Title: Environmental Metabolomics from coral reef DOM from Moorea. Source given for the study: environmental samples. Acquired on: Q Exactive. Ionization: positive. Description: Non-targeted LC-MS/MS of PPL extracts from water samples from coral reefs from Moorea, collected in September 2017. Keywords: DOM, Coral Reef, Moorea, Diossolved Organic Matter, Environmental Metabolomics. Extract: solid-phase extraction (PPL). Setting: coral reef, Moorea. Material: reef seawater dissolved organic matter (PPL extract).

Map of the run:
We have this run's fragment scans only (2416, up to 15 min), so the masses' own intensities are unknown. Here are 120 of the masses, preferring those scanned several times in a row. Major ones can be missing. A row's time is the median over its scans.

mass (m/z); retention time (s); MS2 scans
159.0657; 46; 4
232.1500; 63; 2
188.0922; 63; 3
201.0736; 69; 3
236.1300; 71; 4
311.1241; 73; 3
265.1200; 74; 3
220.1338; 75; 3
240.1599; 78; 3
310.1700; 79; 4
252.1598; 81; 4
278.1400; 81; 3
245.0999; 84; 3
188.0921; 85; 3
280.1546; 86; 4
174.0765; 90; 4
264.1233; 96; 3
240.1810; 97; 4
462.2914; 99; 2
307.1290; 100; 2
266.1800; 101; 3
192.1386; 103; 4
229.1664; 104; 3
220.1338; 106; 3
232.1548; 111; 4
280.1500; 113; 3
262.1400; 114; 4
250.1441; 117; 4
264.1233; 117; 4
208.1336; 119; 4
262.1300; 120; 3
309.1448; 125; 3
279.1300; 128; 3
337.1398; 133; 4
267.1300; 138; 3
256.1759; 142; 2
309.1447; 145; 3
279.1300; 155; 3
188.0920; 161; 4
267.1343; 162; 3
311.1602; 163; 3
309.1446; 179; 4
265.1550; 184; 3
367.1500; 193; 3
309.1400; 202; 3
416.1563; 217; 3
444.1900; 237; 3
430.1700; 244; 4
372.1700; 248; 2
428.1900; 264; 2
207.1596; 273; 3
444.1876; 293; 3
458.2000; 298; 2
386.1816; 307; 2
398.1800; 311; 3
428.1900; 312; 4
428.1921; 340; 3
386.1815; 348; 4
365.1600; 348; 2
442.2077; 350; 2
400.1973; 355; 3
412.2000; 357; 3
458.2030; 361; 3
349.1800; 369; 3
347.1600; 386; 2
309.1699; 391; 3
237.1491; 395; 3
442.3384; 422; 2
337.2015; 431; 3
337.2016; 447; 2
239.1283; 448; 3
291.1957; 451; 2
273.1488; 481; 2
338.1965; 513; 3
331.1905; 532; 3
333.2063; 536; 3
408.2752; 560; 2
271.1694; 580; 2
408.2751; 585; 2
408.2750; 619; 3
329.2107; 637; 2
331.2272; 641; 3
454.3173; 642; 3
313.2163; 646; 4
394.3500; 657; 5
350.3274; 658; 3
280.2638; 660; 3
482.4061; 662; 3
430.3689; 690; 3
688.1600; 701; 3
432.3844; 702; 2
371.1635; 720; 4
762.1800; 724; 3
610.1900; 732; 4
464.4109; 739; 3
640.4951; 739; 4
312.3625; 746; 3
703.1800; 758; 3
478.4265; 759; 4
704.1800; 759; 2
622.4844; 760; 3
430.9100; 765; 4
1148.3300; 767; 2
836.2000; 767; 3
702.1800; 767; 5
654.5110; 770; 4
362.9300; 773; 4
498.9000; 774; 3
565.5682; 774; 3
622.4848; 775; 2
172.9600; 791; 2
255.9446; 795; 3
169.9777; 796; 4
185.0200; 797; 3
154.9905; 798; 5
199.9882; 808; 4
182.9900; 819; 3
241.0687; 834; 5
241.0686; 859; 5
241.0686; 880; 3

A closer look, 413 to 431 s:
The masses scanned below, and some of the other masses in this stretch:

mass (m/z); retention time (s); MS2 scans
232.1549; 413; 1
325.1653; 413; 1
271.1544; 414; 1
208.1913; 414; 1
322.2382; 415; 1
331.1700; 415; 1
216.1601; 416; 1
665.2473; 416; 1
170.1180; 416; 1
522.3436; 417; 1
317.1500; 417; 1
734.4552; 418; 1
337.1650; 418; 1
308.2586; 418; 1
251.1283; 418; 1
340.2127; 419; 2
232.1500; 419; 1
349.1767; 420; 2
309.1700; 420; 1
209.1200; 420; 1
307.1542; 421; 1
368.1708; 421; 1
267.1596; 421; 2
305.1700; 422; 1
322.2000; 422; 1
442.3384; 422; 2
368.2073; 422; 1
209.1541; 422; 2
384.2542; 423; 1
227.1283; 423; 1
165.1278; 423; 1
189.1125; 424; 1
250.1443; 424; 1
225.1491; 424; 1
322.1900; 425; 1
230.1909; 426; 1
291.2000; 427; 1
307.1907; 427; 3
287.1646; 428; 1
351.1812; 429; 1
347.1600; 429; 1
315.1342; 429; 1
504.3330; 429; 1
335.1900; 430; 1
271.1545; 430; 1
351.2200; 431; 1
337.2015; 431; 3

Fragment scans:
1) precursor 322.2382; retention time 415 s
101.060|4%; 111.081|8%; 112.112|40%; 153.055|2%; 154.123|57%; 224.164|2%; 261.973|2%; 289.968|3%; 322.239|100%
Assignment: Fragment formulas: 154.123 C9H16NO+, 112.112 C7H14N+, 111.081 C7H11O+, 101.060 C5H9O2+. Ion formula C19H32NO3+; adduct and structure open. Estimated probability 0.97.

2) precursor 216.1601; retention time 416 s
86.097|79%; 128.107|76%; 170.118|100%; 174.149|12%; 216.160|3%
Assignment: Assigned product ions: 170.118 C9H16NO2+, 86.097 C5H12N+. Best structure, with high confidence: Ethyl 3-(N-butylacetamido)propionate, CCCCN(CCC(=O)OCC)C(C)=O (C11H21NO3, [M+H]+). Estimated probability 0.96. Likely class: Carboxylic acids and derivatives.
Ranked candidates for C11H21NO3 [M+H]+:
- Ethyl 3-(N-butylacetamido)propionate, CCCCN(CCC(=O)OCC)C(C)=O 96%
- not listed 4%

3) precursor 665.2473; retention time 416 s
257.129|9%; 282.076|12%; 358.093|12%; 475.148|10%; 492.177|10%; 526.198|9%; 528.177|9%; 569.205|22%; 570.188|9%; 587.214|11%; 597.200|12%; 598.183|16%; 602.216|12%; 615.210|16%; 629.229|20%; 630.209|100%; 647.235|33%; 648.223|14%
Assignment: Neutral losses: NH3 to 648.223, H2O to 647.235, H2O + NH3 to 630.209. Formula candidates: C36H38N2NaO9+ 0.58; C34H41N4O6S2+ 0.13. If right, neutral C36H38N2O9, [M+Na]+. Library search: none.

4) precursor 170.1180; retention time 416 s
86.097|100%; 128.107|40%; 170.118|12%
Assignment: Fragment formulas: 128.107 C7H14NO+, 86.097 C5H12N+. Ion formula C9H16NO2+; adduct and structure open. May be an in-source fragment. Estimated probability 0.99.

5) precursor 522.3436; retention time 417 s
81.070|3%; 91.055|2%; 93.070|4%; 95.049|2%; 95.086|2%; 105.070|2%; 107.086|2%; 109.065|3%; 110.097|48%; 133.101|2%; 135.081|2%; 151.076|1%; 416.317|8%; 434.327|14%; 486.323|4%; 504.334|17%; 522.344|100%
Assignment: Peaks explained: 504.334 C29H46NO6+, 110.097 C7H12N+. Ion formula C29H48NO7+; adduct and structure open. Estimated probability 0.99.

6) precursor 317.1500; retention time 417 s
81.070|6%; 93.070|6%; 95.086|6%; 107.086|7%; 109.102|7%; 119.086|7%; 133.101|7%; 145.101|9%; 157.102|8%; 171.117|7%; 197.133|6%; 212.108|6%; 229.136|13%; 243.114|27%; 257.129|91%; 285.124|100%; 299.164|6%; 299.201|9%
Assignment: Neutral losses: CH4O to 285.124, C2H4O2 to 257.129. Fragments: 285.124 C16H17N2O3+, 257.129 C15H17N2O2+, 243.114 C14H15N2O2+, 145.101 C11H13+. C17H21N2O4+; most likely C17H20N2O4 as [M+H]+. No structure assigned. Estimated probability 0.82.

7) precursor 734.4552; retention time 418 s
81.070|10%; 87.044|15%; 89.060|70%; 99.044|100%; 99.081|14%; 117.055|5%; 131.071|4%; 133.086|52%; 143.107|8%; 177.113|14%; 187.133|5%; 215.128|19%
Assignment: C33H68NO16+; most likely C33H64O16 as [M+NH4]+. No structure assigned. Estimated probability 0.97.

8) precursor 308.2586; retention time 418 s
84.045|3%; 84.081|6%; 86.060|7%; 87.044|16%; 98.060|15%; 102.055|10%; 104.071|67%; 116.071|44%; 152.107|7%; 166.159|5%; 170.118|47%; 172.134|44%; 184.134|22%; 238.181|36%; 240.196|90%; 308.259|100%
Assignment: Fragment formulas: 240.196 C14H26NO2+, 104.071 C4H10NO2+. Ion formula C19H34NO2+; adduct and structure open. Estimated probability 1.00.

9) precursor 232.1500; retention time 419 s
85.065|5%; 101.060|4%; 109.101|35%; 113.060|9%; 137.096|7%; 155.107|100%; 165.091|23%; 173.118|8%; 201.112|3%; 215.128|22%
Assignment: By mass alone: 109.101 C8H13+. No confident formula. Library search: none.

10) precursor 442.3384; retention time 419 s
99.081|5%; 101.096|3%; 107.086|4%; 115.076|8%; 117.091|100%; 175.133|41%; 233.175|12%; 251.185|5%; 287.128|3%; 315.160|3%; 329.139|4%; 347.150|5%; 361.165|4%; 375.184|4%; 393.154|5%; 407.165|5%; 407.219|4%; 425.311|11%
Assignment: Neutral losses: NH3 to 425.311. Assigned product ions: 233.175 C12H25O4+, 175.133 C9H19O3+, 117.091 C6H13O2+. Likely PPG (7), CC(O)COC(C)COC(C)COC(C)COC(C)COC(C)COC(C)CO (C21H44O8, [M+NH4]+). Estimated probability 0.72. Likely class: Organooxygen compounds.
Ranked candidates for C21H44O8 [M+NH4]+:
- PPG (7), CC(O)COC(C)COC(C)COC(C)COC(C)COC(C)COC(C)CO 72%
- CC(O)COCC(C)OCC(C)OCC(C)OCC(C)OCC(C)OCC(C)O 4%
- not listed 24%

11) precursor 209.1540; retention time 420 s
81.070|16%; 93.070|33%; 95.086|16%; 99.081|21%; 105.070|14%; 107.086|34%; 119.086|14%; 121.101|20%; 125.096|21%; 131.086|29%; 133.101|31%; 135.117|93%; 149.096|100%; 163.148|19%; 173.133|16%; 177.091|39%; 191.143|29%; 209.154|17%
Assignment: Assigned ions: 149.096 C10H13O+, 135.117 C10H15+, 107.086 C8H11+. Ion formula C13H21O2+; adduct and structure open. Estimated probability 1.00.

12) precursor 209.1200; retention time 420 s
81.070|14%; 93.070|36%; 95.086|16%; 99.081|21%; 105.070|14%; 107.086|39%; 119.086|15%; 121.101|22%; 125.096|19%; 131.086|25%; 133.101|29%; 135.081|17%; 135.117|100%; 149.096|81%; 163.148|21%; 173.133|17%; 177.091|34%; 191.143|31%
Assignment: Ion formula C12H17O3+; adduct and structure open. Estimated probability 0.92.

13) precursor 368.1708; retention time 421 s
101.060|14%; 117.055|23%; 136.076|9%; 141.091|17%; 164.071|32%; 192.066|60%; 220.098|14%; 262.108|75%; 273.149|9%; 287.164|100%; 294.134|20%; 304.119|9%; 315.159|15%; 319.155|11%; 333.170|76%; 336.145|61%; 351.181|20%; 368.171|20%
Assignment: Neutral losses: CH4O to 336.145. Assigned ions: 336.145 C17H22NO6+, 294.134 C15H20NO5+, 262.108 C14H16NO4+, 192.066 C10H10NO3+, 164.071 C9H10NO2+, 117.055 C5H9O3+. Best ion formula, uncertain: C18H26NO7+. Estimated probability 0.52.

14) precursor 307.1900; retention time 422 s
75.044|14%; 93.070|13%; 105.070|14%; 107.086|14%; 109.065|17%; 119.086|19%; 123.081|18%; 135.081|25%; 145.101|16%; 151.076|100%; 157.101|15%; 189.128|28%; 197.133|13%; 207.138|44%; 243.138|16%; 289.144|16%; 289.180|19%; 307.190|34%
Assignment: Peaks explained: 207.138 C13H19O2+, 189.128 C13H17O+, 151.076 C9H11O2+. Ion formula C18H27O4+; adduct and structure open. Estimated probability 1.00.

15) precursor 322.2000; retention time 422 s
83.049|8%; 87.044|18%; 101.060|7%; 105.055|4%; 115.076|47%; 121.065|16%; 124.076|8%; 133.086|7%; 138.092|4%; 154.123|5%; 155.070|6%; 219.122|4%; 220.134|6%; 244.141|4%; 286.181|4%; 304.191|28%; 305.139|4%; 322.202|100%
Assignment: Ion formula C18H28NO4+; adduct and structure open. Estimated probability 1.00.

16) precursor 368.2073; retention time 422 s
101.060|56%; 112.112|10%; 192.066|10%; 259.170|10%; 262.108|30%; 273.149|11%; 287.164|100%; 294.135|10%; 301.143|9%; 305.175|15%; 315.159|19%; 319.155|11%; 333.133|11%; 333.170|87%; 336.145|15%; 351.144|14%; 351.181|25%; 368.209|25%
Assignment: Neutral losses: NH3 to 351.181, H2O + NH3 to 333.170. Fragments: 351.181 C19H27O6+, 333.170 C19H25O5+, 287.164 C18H23O3+, 101.060 C5H9O2+. C19H30NO6+; most likely C19H26O6 as [M+NH4]+. No structure assigned. Estimated probability 0.89.

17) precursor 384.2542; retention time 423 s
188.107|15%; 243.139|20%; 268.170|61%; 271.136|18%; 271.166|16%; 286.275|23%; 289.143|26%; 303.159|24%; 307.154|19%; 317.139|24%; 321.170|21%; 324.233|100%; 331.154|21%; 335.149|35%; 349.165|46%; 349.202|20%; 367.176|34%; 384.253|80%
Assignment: Neutral losses: C2H4O2 to 324.233. No confident formula. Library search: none.

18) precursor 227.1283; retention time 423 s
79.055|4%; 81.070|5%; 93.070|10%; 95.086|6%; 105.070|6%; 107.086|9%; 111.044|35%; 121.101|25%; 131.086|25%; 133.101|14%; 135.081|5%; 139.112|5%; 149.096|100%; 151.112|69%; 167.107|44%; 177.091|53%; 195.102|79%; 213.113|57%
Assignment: Peaks explained: 195.102 C11H15O3+, 151.112 C10H15O+, 149.096 C10H13O+. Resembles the [M+H]+ spectrum of Methyl jasmonate (CCC=CCC1C(=O)CCC1CC(=O)OC, m/z 225.1485); the precursor differs by +O -CH2. So [M+H]+ of C12H18O4. Treat the relationship as a lead only.

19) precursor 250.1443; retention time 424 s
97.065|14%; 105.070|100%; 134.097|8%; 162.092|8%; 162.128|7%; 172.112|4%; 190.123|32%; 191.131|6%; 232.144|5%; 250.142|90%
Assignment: Neutral losses: C2H4O2 to 190.123. Formula candidates: C14H20NO3+ 0.74. If right, neutral C14H19NO3, [M+H]+. Under C14H20NO3+: peaks explained: 190.123 C12H16NO+, 162.128 C11H16N+, 162.092 C10H12NO+, 134.097 C9H12N+, 105.070 C8H9+, 97.065 C6H9O+. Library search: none.

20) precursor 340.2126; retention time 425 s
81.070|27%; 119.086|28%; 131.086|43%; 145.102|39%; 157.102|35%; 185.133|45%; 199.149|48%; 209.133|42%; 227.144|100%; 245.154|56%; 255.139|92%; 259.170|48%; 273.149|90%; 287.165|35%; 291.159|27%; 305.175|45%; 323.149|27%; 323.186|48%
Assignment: Assigned product ions: 255.139 C17H19O2+, 227.144 C16H19O+. Ion formula C18H30NO5+; adduct and structure open. Estimated probability 1.00.

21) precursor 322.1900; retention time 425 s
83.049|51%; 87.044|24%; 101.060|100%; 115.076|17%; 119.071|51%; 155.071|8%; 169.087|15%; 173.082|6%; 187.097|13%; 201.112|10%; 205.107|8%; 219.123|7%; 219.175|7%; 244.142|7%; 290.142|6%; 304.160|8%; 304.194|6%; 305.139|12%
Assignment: By mass alone: 119.071 C5H11O3+, 115.076 C6H11O2+, 101.060 C5H9O2+, 87.044 C4H7O2+, 83.049 C5H7O+. No confident formula. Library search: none.

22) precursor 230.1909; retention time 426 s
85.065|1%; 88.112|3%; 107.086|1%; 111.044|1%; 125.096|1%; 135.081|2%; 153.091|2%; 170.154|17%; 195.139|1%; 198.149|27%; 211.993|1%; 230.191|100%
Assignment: By mass alone: 107.086 C8H11+. No confident formula. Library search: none.

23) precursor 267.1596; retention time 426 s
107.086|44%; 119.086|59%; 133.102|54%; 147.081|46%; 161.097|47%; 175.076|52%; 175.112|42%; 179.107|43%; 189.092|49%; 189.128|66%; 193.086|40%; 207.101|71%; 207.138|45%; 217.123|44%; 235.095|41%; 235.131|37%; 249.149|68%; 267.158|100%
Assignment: Ion formula C15H23O4+; adduct and structure open. Estimated probability 1.00.

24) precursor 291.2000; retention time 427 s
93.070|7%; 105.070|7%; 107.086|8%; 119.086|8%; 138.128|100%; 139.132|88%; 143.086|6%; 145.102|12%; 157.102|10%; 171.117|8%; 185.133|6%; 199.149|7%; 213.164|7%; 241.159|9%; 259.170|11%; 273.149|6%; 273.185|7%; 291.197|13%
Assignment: No confident formula. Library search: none.

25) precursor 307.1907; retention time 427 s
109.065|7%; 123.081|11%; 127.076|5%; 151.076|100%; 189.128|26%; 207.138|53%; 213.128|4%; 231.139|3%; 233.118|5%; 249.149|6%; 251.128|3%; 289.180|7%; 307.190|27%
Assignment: Ion formula C18H27O4+; adduct and structure open. Estimated probability 1.00.

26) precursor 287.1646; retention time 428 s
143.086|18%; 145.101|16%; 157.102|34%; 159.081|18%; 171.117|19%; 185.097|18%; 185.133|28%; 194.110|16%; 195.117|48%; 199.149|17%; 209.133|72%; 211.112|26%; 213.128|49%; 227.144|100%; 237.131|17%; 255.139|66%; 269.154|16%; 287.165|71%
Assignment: Ion formula C18H23O3+; adduct and structure open. Estimated probability 1.00.

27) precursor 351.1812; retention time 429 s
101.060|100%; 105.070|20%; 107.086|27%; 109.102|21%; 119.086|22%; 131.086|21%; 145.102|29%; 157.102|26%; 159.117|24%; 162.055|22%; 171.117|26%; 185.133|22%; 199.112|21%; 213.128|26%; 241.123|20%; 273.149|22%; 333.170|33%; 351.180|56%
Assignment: Assigned product ions: 333.170 C19H25O5+, 101.060 C5H9O2+. C19H27O6+; most likely C19H26O6 as [M+H]+. No structure assigned. Estimated probability 0.84.

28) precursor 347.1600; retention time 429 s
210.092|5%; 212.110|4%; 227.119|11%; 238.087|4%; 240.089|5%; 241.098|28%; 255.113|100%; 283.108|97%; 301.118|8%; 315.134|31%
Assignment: Neutral losses: CH4O to 315.134. Peaks explained: 315.134 C17H19N2O4+, 283.108 C16H15N2O3+, 255.113 C15H15N2O2+. C18H23N2O5+; most likely C18H22N2O5 as [M+H]+. No structure assigned. Estimated probability 0.90.

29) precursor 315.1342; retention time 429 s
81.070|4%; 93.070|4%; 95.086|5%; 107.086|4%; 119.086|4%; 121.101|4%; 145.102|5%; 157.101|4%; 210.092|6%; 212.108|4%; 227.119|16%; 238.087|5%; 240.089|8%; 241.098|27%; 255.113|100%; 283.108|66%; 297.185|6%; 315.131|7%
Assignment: Neutral losses: CH4O to 283.108, C2H4O2 to 255.113. Assigned product ions: 283.108 C16H15N2O3+, 255.113 C15H15N2O2+, 241.098 C14H13N2O2+. C17H19N2O4+; most likely C17H18N2O4 as [M+H]+. No structure assigned. Estimated probability 0.78.

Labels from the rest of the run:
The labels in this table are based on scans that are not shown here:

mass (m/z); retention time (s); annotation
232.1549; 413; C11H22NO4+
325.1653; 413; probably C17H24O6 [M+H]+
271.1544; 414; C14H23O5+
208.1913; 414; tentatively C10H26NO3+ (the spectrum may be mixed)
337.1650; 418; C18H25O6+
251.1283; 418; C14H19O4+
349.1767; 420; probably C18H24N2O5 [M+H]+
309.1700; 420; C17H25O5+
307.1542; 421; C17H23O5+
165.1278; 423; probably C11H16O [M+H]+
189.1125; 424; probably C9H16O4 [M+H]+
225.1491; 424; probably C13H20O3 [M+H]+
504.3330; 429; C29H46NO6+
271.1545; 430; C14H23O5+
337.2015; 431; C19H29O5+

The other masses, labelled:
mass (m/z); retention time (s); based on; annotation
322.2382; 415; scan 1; C19H32NO3+
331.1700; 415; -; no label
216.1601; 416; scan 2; Ethyl 3-(N-butylacetamido)propionate, C11H21NO3 [M+H]+
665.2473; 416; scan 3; no label
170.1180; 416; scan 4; C9H16NO2+
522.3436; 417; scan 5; C29H48NO7+
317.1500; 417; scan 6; probably C17H20N2O4 [M+H]+
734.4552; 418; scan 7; probably C33H64O16 [M+NH4]+, in a PEG-type series, so probably a contaminant
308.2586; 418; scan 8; C19H34NO2+
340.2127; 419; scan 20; C18H30NO5+
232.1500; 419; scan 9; no label
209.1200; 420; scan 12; C12H17O3+
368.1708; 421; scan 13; tentatively C18H26NO7+
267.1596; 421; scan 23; C15H23O4+
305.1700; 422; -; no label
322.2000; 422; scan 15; C18H28NO4+
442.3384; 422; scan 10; likely PPG (7), C21H44O8 [M+NH4]+, usually a lab contaminant
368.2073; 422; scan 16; probably C19H26O6 [M+NH4]+
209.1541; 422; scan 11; C13H21O2+
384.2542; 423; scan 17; no label
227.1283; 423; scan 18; probably C12H18O4 [M+H]+
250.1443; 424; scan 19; no label
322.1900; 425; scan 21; no label
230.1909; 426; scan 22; no label
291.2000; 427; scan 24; no label
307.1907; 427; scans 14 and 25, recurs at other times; C18H27O4+ (perhaps background, or a peak's tail)
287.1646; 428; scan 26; C18H23O3+
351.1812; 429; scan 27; probably C19H26O6 [M+H]+
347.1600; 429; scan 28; probably C18H22N2O5 [M+H]+
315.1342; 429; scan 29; probably C17H18N2O4 [M+H]+
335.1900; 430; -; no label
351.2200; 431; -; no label